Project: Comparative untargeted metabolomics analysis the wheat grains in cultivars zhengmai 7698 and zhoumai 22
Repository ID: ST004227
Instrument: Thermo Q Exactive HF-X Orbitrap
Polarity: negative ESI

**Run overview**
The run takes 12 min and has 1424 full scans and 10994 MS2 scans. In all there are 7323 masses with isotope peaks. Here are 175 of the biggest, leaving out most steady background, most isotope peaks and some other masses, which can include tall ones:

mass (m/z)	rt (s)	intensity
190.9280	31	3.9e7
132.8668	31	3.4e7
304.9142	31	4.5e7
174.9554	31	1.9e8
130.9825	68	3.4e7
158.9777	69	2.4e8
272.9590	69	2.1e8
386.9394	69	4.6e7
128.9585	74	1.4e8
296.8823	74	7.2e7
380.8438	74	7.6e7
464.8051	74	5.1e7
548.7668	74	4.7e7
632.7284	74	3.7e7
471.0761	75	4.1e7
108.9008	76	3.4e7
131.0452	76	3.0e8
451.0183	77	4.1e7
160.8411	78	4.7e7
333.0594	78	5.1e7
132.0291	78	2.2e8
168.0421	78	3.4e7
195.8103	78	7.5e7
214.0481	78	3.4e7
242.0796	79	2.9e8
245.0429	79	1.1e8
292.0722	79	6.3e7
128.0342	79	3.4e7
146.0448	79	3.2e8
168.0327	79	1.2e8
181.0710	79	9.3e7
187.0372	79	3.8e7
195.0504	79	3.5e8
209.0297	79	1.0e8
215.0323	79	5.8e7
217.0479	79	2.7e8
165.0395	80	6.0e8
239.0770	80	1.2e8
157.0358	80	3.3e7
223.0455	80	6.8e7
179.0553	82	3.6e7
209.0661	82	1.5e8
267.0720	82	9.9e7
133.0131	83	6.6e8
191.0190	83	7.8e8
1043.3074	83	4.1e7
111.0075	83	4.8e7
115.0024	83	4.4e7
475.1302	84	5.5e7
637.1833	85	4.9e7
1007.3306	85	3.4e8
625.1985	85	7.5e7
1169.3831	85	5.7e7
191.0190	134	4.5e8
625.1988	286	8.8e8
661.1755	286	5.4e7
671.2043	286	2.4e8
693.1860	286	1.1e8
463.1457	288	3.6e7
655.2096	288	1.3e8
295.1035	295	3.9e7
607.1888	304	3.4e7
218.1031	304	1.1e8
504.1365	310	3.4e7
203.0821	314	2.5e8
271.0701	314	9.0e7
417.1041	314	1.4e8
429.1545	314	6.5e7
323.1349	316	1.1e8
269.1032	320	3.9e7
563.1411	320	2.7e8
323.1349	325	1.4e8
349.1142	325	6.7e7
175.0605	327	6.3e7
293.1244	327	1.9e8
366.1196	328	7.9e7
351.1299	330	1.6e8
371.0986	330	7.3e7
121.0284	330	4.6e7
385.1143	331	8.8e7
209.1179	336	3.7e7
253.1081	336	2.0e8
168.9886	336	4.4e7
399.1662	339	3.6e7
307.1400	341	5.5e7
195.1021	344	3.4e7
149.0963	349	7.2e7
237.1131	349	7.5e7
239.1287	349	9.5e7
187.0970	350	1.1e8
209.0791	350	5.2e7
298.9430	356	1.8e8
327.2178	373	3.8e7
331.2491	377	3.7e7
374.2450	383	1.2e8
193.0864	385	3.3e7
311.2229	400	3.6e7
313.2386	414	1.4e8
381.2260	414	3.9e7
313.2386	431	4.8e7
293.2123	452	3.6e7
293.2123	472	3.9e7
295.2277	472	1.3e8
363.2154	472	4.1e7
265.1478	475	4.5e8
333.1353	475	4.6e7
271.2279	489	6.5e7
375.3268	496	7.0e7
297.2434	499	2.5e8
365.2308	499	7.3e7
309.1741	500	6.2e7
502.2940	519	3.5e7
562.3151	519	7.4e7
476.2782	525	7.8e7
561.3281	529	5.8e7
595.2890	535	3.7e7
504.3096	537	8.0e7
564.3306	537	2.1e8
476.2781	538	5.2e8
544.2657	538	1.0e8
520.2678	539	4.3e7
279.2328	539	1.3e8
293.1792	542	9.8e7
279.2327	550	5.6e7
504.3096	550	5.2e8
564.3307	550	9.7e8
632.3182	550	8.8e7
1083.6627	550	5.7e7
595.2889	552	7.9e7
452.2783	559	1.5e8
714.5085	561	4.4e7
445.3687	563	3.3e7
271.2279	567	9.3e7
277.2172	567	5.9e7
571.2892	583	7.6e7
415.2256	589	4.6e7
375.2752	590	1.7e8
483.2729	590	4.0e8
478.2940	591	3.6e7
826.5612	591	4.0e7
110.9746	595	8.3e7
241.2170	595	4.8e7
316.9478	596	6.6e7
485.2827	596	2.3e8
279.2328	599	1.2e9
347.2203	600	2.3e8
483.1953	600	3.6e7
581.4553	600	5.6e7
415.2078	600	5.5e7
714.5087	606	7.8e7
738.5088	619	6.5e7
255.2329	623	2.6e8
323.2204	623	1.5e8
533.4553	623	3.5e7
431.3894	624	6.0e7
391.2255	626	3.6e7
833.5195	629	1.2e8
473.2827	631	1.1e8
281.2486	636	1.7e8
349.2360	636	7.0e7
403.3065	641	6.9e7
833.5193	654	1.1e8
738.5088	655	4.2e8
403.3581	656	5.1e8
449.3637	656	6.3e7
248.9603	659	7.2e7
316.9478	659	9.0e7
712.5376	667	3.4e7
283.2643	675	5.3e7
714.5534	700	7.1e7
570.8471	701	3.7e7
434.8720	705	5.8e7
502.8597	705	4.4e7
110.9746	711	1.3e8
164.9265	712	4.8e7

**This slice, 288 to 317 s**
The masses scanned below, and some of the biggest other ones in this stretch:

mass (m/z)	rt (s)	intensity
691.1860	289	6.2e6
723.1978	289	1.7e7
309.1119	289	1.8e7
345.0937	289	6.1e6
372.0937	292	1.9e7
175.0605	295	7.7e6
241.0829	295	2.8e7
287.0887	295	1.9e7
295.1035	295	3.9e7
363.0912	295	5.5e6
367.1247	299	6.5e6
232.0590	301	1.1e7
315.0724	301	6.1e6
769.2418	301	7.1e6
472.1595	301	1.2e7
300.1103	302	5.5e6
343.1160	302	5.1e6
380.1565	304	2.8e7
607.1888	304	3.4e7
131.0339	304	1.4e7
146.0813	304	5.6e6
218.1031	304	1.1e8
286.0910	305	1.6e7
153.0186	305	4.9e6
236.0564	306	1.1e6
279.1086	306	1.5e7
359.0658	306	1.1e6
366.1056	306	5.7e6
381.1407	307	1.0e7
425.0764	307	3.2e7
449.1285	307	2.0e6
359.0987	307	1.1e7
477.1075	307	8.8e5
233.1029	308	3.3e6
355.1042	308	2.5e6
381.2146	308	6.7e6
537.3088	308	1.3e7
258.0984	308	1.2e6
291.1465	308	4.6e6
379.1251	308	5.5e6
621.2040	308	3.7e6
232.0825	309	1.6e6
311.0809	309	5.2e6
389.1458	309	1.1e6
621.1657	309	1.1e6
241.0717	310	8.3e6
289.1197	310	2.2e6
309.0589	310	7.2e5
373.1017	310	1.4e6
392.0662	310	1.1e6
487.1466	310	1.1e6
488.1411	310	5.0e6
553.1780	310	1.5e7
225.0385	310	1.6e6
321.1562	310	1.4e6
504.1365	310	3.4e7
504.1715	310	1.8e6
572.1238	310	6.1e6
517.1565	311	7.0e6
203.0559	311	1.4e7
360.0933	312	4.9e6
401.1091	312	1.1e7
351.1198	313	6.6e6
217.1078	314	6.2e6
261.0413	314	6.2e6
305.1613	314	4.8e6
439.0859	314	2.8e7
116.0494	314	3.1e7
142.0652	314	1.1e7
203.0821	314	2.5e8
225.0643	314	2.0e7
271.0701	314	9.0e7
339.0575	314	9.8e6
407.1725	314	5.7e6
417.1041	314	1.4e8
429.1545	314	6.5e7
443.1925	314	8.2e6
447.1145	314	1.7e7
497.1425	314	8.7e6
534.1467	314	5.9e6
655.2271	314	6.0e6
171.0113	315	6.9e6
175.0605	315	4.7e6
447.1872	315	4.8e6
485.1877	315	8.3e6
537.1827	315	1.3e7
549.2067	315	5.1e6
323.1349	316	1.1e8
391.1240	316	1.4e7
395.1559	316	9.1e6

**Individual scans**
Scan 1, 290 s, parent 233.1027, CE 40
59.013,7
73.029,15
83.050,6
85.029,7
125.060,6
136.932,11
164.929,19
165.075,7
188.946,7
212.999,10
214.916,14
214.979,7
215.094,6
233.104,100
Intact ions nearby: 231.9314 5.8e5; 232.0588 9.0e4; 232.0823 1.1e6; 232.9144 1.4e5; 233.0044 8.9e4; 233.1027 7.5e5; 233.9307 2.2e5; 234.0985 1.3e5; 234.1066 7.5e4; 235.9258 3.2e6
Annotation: Unassigned.

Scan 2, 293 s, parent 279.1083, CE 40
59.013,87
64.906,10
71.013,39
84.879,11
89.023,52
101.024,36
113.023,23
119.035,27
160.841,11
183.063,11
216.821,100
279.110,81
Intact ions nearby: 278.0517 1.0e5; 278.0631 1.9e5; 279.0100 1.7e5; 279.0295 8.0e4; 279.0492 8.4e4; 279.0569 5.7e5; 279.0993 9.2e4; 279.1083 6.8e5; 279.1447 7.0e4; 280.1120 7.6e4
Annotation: No annotation. The spectrum may be mixed.

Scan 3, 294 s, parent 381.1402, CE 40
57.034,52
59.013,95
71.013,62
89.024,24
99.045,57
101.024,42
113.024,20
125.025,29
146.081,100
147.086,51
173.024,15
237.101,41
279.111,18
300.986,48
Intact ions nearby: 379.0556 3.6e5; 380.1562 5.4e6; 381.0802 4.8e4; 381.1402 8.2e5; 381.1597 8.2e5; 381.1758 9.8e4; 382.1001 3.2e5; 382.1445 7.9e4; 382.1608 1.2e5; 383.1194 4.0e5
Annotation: Composition C15H25O11-; not identified further. Estimated probability 0.98. The spectrum may be mixed.
Annotated peaks: m/z 57.034 C3H5O- | m/z 59.013 C2H3O2- | m/z 71.013 C3H3O2- | m/z 89.024 C3H5O3- | m/z 99.045 C5H7O2- | m/z 101.024 C4H5O3- | m/z 113.024 C5H5O3-

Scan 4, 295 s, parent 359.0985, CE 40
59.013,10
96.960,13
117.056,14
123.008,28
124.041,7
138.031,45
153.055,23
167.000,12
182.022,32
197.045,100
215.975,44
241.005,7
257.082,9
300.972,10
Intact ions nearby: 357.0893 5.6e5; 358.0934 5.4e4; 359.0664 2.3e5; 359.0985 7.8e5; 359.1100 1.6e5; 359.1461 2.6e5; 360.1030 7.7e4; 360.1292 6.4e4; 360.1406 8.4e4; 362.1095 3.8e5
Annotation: Composition C15H19O10-; not identified further. This scan alone may not settle the call. Estimated probability 0.98.
Annotated peaks: m/z 59.013 C2H3O2- | m/z 138.031 C7H6O3-• | m/z 153.055 C8H9O3- | m/z 197.045 C9H9O5-

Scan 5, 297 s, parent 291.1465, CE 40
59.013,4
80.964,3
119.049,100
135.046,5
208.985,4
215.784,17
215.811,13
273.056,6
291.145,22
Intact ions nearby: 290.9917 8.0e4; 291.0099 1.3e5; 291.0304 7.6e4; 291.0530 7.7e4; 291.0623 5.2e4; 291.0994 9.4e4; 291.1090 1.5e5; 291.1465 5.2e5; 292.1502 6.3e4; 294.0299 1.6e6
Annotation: Candidate ion formulas, none certain: C14H19N4O3-, score 0.44. The spectrum may be mixed.

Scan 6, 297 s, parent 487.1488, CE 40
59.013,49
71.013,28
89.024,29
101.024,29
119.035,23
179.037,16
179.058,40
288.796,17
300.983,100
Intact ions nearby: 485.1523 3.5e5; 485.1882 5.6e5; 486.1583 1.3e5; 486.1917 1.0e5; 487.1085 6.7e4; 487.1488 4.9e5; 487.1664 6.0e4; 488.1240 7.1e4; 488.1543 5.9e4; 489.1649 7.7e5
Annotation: Tentative composition C18H29O15-. What was isolated is the M+2 isotope of that ion.

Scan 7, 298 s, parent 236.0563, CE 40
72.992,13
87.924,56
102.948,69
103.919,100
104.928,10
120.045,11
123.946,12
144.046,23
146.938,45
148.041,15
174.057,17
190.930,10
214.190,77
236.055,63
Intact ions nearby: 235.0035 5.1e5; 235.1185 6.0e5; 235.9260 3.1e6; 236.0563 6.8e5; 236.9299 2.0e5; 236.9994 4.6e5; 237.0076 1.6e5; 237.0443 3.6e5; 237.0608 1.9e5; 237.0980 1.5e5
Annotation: Tentative composition C11H10NO5-. Much of the strong signal is not assigned to this ion. The spectrum may be mixed.

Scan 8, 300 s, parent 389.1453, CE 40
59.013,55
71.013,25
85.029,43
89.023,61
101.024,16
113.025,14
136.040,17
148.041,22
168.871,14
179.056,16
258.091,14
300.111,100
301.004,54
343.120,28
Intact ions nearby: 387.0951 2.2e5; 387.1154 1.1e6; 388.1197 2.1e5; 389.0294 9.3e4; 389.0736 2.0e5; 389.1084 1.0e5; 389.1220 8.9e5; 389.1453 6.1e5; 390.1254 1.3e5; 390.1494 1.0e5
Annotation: Composition C17H25O10-; not identified further. The spectrum may be mixed.

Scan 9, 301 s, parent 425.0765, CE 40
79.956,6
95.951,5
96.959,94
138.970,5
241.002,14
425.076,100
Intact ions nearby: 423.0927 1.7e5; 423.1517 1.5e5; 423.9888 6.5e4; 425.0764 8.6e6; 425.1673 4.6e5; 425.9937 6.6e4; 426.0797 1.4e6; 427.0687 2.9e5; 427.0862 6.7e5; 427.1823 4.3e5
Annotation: Candidate ion formulas, none certain: C16H17N4O8S-, score 0.19.

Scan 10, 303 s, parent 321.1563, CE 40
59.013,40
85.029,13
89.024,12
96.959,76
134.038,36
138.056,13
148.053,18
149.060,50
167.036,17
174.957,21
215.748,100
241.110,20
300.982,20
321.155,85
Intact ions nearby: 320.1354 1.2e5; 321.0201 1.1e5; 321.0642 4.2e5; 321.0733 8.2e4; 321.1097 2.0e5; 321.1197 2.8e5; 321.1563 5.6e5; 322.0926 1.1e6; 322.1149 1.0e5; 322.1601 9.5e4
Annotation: Tentative composition C14H25O8-. Another ion of the same compound would help confirm this. The spectrum may be mixed.

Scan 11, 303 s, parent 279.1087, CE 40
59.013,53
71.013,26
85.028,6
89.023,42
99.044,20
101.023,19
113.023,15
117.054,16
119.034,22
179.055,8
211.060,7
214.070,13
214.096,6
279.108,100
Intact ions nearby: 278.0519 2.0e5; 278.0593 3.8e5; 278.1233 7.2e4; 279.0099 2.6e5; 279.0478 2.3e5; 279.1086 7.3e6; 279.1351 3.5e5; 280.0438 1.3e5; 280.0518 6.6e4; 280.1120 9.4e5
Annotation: Composition C11H19O8-; not identified further. Estimated probability 1.00.
Annotated peaks: m/z 59.013 C2H3O2- | m/z 71.013 C3H3O2- | m/z 85.028 C4H5O2- | m/z 89.023 C3H5O3- | m/z 99.044 C5H7O2- | m/z 101.023 C4H5O3- | m/z 113.023 C5H5O3- | m/z 117.054 C5H9O3- | m/z 119.034 C4H7O4- | m/z 179.055 C6H11O6- | m/z 211.060 C10H11O5- | m/z 279.108 C11H19O8- precursor

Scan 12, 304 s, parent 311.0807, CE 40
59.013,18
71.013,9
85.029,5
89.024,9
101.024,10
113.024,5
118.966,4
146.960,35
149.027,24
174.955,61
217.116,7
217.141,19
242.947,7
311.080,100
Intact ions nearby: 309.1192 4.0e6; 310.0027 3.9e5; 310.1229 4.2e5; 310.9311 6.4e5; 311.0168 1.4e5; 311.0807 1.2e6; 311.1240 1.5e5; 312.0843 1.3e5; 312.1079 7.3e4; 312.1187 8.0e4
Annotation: Precursor loses C6H10O5 to 149.027.

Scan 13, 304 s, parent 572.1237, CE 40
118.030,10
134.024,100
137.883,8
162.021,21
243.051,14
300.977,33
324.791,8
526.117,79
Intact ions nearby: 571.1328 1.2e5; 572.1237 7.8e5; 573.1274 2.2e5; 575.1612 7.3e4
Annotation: Tentative composition C21H27NNaO16-. Another ion of the same compound would help confirm this.

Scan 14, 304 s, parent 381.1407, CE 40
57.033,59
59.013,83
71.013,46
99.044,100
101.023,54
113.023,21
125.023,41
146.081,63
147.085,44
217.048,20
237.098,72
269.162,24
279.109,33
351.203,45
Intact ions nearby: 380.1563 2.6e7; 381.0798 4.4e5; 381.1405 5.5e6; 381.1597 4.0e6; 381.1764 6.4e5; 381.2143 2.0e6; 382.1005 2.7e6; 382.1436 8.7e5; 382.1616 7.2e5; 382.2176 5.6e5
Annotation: Likely formula C15H26O11 ([M-H]-, ion C15H25O11-). Estimated probability 0.94.
Annotated peaks: m/z 57.033 C3H5O- | m/z 59.013 C2H3O2- | m/z 71.013 C3H3O2- | m/z 99.044 C5H7O2- | m/z 101.023 C4H5O3- | m/z 113.023 C5H5O3- | m/z 125.023 C6H5O3- | m/z 217.048 C12H9O4-

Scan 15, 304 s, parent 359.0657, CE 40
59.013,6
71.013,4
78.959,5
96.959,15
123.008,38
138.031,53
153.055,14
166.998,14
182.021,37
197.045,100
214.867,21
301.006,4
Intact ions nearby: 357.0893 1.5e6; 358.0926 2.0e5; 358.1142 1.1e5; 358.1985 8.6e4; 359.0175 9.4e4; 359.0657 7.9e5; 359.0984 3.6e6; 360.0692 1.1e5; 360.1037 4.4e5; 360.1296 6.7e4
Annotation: Candidate ion formulas, none certain: C13H16N2O8P-, score 0.31. The spectrum may be mixed.

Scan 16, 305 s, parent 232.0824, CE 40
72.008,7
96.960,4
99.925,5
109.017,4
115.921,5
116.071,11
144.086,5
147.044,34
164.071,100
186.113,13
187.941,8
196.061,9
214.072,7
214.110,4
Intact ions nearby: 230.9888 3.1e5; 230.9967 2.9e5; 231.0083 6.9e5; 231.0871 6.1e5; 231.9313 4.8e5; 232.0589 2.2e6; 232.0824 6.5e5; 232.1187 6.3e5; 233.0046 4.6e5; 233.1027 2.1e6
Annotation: Composition C9H14NO6-; not identified further. The spectrum may be mixed.

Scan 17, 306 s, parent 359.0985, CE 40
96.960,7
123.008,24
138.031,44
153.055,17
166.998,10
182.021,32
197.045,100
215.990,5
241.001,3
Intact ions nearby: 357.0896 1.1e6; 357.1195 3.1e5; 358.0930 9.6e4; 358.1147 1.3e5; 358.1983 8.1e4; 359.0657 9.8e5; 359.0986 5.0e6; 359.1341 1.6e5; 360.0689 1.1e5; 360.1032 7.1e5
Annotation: Composition C15H19O10-; not identified further. Estimated probability 1.00. Class: Tannins.
Annotated peaks: m/z 138.031 C7H6O3-• | m/z 153.055 C8H9O3- | m/z 182.021 C8H6O5-• | m/z 197.045 C9H9O5-

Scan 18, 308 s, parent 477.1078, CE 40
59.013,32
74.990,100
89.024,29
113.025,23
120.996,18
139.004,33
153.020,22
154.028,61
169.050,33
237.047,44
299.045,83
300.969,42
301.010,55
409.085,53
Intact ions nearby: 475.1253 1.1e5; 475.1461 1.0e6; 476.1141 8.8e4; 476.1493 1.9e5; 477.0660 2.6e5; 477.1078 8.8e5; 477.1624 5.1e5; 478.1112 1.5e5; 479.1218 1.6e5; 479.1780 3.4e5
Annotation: No confident match or formula.

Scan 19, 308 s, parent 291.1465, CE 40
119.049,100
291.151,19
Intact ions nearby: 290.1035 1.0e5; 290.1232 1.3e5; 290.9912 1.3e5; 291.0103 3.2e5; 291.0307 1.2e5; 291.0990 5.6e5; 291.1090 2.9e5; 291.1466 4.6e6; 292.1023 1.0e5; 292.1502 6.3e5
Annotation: Candidate ion formulas, none certain: C14H19N4O3-, score 0.48.

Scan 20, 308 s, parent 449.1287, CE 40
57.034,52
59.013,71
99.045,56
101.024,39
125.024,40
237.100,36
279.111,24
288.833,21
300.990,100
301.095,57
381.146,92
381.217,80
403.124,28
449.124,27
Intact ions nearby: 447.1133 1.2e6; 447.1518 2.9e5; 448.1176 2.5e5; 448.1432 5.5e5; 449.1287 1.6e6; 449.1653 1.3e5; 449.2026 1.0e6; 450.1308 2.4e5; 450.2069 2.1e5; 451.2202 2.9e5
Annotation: Appears at about the same time as scan 14, and together they fit one molecule, C15H26O11, as [M-H]- there and [M-H+HCOONa]- here. From this scan alone: Tentative composition C18H25O13-. Another ion of the same compound would help confirm this.

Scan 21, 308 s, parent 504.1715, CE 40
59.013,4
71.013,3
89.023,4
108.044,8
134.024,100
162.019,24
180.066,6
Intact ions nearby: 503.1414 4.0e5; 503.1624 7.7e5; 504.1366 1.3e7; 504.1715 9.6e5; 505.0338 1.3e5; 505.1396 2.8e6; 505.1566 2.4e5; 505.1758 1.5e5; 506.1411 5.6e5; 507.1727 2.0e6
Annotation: Candidate ion formulas, none certain: C21H30NO13-, score 0.95. The first would be C21H31NO13 as [M-H]-. Under C21H30NO13-: peaks explained: 180.066 C9H10NO3-, 134.024 C7H4NO2-, 108.044 C6H6NO-, 89.023 C3H5O3-, 59.013 C2H3O2-. The spectrum may be mixed.

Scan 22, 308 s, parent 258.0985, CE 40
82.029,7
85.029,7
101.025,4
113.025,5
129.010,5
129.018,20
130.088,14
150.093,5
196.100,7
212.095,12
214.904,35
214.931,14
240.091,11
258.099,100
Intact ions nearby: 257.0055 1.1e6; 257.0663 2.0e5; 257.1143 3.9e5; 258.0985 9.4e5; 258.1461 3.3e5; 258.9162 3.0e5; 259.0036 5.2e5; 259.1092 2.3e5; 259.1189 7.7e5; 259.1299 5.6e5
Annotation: Unassigned.

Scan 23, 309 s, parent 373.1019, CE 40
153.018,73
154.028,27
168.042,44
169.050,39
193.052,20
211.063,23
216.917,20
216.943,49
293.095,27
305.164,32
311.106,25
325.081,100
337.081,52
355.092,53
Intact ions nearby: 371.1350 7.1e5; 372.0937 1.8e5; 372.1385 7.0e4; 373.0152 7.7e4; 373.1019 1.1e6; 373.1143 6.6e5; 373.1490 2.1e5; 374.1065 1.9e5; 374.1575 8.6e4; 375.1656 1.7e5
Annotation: No annotation.

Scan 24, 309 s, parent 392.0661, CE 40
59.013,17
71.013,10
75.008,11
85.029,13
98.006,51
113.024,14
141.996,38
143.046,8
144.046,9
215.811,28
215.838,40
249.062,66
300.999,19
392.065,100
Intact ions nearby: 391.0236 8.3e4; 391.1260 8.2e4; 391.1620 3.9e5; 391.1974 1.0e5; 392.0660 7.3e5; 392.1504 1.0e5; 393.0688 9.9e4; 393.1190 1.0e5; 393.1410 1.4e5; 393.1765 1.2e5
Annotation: Unassigned.

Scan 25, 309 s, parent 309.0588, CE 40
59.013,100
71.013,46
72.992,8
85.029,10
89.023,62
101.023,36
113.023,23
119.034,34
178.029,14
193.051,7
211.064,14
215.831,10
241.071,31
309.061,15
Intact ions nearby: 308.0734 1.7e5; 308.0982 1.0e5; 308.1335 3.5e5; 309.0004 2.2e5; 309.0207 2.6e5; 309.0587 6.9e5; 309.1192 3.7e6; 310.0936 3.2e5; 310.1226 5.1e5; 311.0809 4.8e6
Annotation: Tentative composition C12H14NaO8-. Another ion of the same compound would help confirm this. Estimated probability 0.77. The spectrum may be mixed.
Annotated peaks: m/z 59.013 C2H3O2- | m/z 71.013 C3H3O2- | m/z 72.992 C2HO3- | m/z 85.029 C4H5O2- | m/z 89.023 C3H5O3- | m/z 101.023 C4H5O3- | m/z 113.023 C5H5O3- | m/z 119.034 C4H7O4- | m/z 241.071 C11H13O6-

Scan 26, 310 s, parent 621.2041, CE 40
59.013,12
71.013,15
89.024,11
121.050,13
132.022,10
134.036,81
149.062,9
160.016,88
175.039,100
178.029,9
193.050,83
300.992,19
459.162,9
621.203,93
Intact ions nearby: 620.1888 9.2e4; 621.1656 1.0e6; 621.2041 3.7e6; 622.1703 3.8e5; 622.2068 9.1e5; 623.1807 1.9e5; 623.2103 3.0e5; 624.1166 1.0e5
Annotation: Not annotated.

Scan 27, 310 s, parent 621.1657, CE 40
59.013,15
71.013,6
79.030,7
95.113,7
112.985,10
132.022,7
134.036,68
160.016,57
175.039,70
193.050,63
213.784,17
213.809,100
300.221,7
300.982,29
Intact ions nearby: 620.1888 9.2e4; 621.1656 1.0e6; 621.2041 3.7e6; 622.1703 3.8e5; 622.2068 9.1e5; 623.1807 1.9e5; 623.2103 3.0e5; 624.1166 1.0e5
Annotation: Tentative composition C23H34NaO18-. Another ion of the same compound would help confirm this. Estimated probability 0.66. The spectrum may be mixed.
Annotated peaks: m/z 59.013 C2H3O2- | m/z 71.013 C3H3O2- | m/z 112.985 C2H2NaO4- | m/z 134.036 C8H6O2-• | m/z 175.039 C10H7O3-

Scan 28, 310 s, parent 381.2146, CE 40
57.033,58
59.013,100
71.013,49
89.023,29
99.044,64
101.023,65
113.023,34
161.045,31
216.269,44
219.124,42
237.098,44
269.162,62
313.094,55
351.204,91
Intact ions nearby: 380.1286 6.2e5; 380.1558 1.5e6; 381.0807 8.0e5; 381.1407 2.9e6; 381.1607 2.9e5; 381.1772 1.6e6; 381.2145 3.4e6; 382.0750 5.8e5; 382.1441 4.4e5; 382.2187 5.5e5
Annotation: Unknown. The spectrum may be mixed.

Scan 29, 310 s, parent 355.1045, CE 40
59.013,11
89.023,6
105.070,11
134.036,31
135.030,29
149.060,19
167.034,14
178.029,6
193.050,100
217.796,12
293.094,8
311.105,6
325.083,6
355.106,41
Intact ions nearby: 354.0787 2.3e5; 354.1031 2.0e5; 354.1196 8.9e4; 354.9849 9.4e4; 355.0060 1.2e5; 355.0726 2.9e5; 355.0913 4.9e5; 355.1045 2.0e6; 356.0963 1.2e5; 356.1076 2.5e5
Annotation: Formula C16H20O9, ion [M-H]-. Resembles 3-[4-methoxy-2-[(2S,3R,4S,5S,6R)-3,4,5-trihydroxy-6-(hydroxymethyl)oxan-2-yl]oxyphenyl]prop-2-enoic acid (COc1ccc(C=CC(=O)O)c(OC2OC(CO)C(O)C(O)C2O)c1) but not peak for peak; possibly an isomer.
Annotated peaks: m/z 59.013 C2H3O2- | m/z 89.023 C3H5O3- | m/z 134.036 C8H6O2-• | m/z 149.060 C9H9O2- | m/z 193.050 C10H9O4-

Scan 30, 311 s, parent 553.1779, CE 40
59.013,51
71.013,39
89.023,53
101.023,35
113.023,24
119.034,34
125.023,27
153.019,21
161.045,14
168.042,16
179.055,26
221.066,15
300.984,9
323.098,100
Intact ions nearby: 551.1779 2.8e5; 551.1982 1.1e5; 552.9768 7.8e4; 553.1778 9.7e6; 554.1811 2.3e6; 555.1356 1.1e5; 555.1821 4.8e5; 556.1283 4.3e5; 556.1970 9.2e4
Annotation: Composition C22H33O16-; not identified further. Estimated probability 0.99.
Annotated peaks: m/z 59.013 C2H3O2- | m/z 71.013 C3H3O2- | m/z 89.023 C3H5O3- | m/z 101.023 C4H5O3- | m/z 113.023 C5H5O3- | m/z 119.034 C4H7O4- | m/z 125.023 C6H5O3- | m/z 153.019 C7H5O4- | m/z 161.045 C6H9O5- | m/z 168.042 C8H8O4-• | m/z 179.055 C6H11O6- | m/z 221.066 C8H13O7-

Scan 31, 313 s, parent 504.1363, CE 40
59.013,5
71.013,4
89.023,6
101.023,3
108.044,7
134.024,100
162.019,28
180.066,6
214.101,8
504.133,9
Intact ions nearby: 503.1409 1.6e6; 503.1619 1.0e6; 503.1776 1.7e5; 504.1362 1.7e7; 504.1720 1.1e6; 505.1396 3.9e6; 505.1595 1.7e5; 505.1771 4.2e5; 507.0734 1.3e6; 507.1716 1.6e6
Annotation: DIBOA + O-Hex-Hex, O=C1C(OC2OC(CO)C(OC3OC(CO)C(O)C(O)C3O)C(O)C2O)Oc2ccccc2N1O or a close isomer (C20H27NO14, [M-H]-). Estimated probability 0.97.
Annotated peaks: m/z 59.013 C2H3O2- | m/z 89.023 C3H5O3- | m/z 108.044 C6H6NO- | m/z 134.024 C7H4NO2- | m/z 180.066 C9H10NO3- | m/z 504.133 C20H26NO14- precursor
Ranked candidates for C20H27NO14 [M-H]-: DIBOA + O-Hex-Hex, O=C1C(OC2OC(CO)C(OC3OC(CO)C(O)C(O)C3O)C(O)C2O)Oc2ccccc2N1O: 13% | O=C1C(OC2OC(CO)C(O)C(OC3OC(CO)C(O)C(O)C3O)C2O)Oc2ccccc2N1O (in silico): 6% | other: 81%

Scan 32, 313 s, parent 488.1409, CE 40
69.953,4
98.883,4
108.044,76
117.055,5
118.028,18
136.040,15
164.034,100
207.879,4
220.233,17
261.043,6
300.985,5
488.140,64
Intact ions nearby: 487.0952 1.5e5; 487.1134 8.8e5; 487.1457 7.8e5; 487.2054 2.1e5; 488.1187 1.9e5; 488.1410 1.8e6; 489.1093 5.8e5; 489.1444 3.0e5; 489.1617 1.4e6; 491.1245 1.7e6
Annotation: Likely formula C20H27NO13 ([M-H]-, ion C20H26NO13-). Estimated probability 0.98.
Annotated peaks: m/z 108.044 C6H6NO- | m/z 117.055 C5H9O3- | m/z 118.028 C7H4NO- | m/z 164.034 C8H6NO3- | m/z 261.043 C6H13O11- | m/z 488.140 C20H26NO13- precursor
Ranked candidates for C20H27NO13 [M-H]-: O=C1Nc2ccccc2OC1OC1OC(CO)C(O)C(OC2OC(CO)C(O)C(O)C2O)C1O (in silico): 7% | O=C1Nc2ccccc2OC1OC1OC(CO)C(OC2OC(CO)C(O)C(O)C2O)C(O)C1O (in silico): 6% | O=C1Nc2ccccc2OC1OC1OC(COC2OC(CO)C(O)C(O)C2O)C(O)C(O)C1O (in silico): 3% | other: 84%

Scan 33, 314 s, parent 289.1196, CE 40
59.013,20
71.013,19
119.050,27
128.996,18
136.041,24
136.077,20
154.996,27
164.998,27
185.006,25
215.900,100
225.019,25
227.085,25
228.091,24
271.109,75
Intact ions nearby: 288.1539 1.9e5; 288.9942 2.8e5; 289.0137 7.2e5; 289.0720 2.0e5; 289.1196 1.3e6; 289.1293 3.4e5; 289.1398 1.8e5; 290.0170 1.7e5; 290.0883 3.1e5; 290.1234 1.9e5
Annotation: Not annotated. The spectrum may be mixed.

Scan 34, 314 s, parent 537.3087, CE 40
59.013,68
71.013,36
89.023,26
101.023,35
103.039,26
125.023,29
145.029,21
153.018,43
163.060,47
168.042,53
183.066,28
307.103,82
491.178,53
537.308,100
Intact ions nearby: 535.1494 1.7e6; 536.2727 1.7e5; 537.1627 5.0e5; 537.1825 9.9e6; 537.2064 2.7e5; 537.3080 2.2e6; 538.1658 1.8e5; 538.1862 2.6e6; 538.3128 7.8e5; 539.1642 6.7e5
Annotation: Unknown. The spectrum may be mixed.

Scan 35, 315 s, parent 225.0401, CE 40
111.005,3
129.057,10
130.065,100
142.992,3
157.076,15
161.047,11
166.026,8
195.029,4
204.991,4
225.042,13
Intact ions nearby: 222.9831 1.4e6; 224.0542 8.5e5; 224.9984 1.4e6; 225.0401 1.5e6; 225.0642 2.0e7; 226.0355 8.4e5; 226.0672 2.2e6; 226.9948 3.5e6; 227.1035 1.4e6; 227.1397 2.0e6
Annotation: Tentative composition C10H9O6-. Another ion of the same compound would help confirm this. The spectrum may be mixed.

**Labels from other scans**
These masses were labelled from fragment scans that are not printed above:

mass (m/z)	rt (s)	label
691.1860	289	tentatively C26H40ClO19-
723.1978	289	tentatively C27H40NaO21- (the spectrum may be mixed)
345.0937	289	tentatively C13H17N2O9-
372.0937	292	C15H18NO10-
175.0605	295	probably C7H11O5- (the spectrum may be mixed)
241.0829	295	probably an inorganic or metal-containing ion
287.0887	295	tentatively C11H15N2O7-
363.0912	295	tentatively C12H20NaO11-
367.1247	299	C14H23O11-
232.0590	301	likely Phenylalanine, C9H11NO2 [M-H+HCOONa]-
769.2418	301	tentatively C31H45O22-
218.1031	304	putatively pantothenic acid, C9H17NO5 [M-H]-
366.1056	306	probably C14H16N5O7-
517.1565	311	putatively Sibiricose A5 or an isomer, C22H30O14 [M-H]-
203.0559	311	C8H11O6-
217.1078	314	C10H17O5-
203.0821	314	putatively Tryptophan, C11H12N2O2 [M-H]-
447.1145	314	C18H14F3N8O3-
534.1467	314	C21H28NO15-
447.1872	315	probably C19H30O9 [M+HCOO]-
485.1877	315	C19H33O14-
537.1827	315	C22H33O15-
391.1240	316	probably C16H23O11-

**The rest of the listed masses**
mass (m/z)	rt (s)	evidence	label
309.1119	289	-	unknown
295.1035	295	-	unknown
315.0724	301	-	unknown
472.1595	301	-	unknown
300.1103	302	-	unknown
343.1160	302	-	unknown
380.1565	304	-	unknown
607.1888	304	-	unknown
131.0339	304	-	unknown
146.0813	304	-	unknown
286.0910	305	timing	probably [M-H+HCOONa]- of the molecule that gives 218.1031 (putatively pantothenic acid)
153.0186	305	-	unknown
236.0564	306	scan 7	tentatively C11H10NO5- (the spectrum may be mixed)
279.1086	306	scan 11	C11H19O8-
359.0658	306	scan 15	unknown
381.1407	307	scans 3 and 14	probably C15H26O11 [M-H]-
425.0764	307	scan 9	unknown
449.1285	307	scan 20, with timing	tentatively C18H25O13-, though it may just be [M-H+HCOONa]- of the molecule that gives 381.1407 (C15H26O11)
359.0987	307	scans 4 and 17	probably C15H19O10-
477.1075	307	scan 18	unknown
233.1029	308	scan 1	unknown
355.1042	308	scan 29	tentatively 3-[4-methoxy-2-[(2S,3R,4S,5S,6R)-3,4,5-trihydroxy-6-(hydroxymethyl)oxan-2-yl]oxyphenyl]prop-2-enoic acid or an isomer, C16H20O9 [M-H]-
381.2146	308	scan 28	unknown
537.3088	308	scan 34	unknown
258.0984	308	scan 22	unknown
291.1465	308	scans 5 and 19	unknown
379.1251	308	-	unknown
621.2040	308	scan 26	unknown
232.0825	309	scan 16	probably C9H14NO6- (the spectrum may be mixed)
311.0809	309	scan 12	unknown
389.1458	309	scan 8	probably C17H25O10- (the spectrum may be mixed)
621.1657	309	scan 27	tentatively C23H34NaO18- (the spectrum may be mixed)
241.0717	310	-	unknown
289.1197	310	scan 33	unknown
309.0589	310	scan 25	tentatively C12H14NaO8- (the spectrum may be mixed)
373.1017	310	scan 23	unknown
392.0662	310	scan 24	unknown
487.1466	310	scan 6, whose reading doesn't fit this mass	unknown
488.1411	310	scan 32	probably C20H27NO13 [M-H]-
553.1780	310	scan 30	C22H33O16-
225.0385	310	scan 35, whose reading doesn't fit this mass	unknown
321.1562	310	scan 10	tentatively C14H25O8- (the spectrum may be mixed)
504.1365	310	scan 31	DIBOA + O-Hex-Hex or an isomer, C20H27NO14 [M-H]-
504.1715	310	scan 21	unknown
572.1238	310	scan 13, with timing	probably [M-H+HCOONa]- of the molecule that gives 504.1365 (DIBOA + O-Hex-Hex or an isomer)
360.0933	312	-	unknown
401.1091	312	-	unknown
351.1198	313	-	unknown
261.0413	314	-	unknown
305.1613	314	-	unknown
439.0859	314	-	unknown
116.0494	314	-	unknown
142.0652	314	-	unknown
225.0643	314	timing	probably [M+Na-2H]- of the molecule that gives 203.0821 (putatively Tryptophan)
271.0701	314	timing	probably [M-H+HCOONa]- of the molecule that gives 203.0821 (putatively Tryptophan)
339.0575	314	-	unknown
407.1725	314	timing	probably [2M-H]- of the molecule that gives 203.0821 (putatively Tryptophan)
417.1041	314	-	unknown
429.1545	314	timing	probably [2M+Na-2H]- of the molecule that gives 203.0821 (putatively Tryptophan)
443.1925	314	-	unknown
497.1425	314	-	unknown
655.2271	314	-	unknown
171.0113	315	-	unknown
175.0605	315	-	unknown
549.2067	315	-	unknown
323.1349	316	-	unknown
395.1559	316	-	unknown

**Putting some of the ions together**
- At 304 s, 2 masses probably come from one molecule, putatively pantothenic acid (C9H17NO5): 218.1031 [M-H]- and 286.0910 [M-H+HCOONa]-.
- At 310 s, 2 masses probably come from one molecule, DIBOA + O-Hex-Hex or an isomer (C20H27NO14): 504.1365 [M-H]- and 572.1238 [M-H+HCOONa]-.
- At 314 s, 5 masses probably come from one molecule, putatively Tryptophan (C11H12N2O2): 203.0821 [M-H]-, 225.0643 [M+Na-2H]-, 271.0701 [M-H+HCOONa]-, 407.1725 [2M-H]- and 429.1545 [2M+Na-2H]-.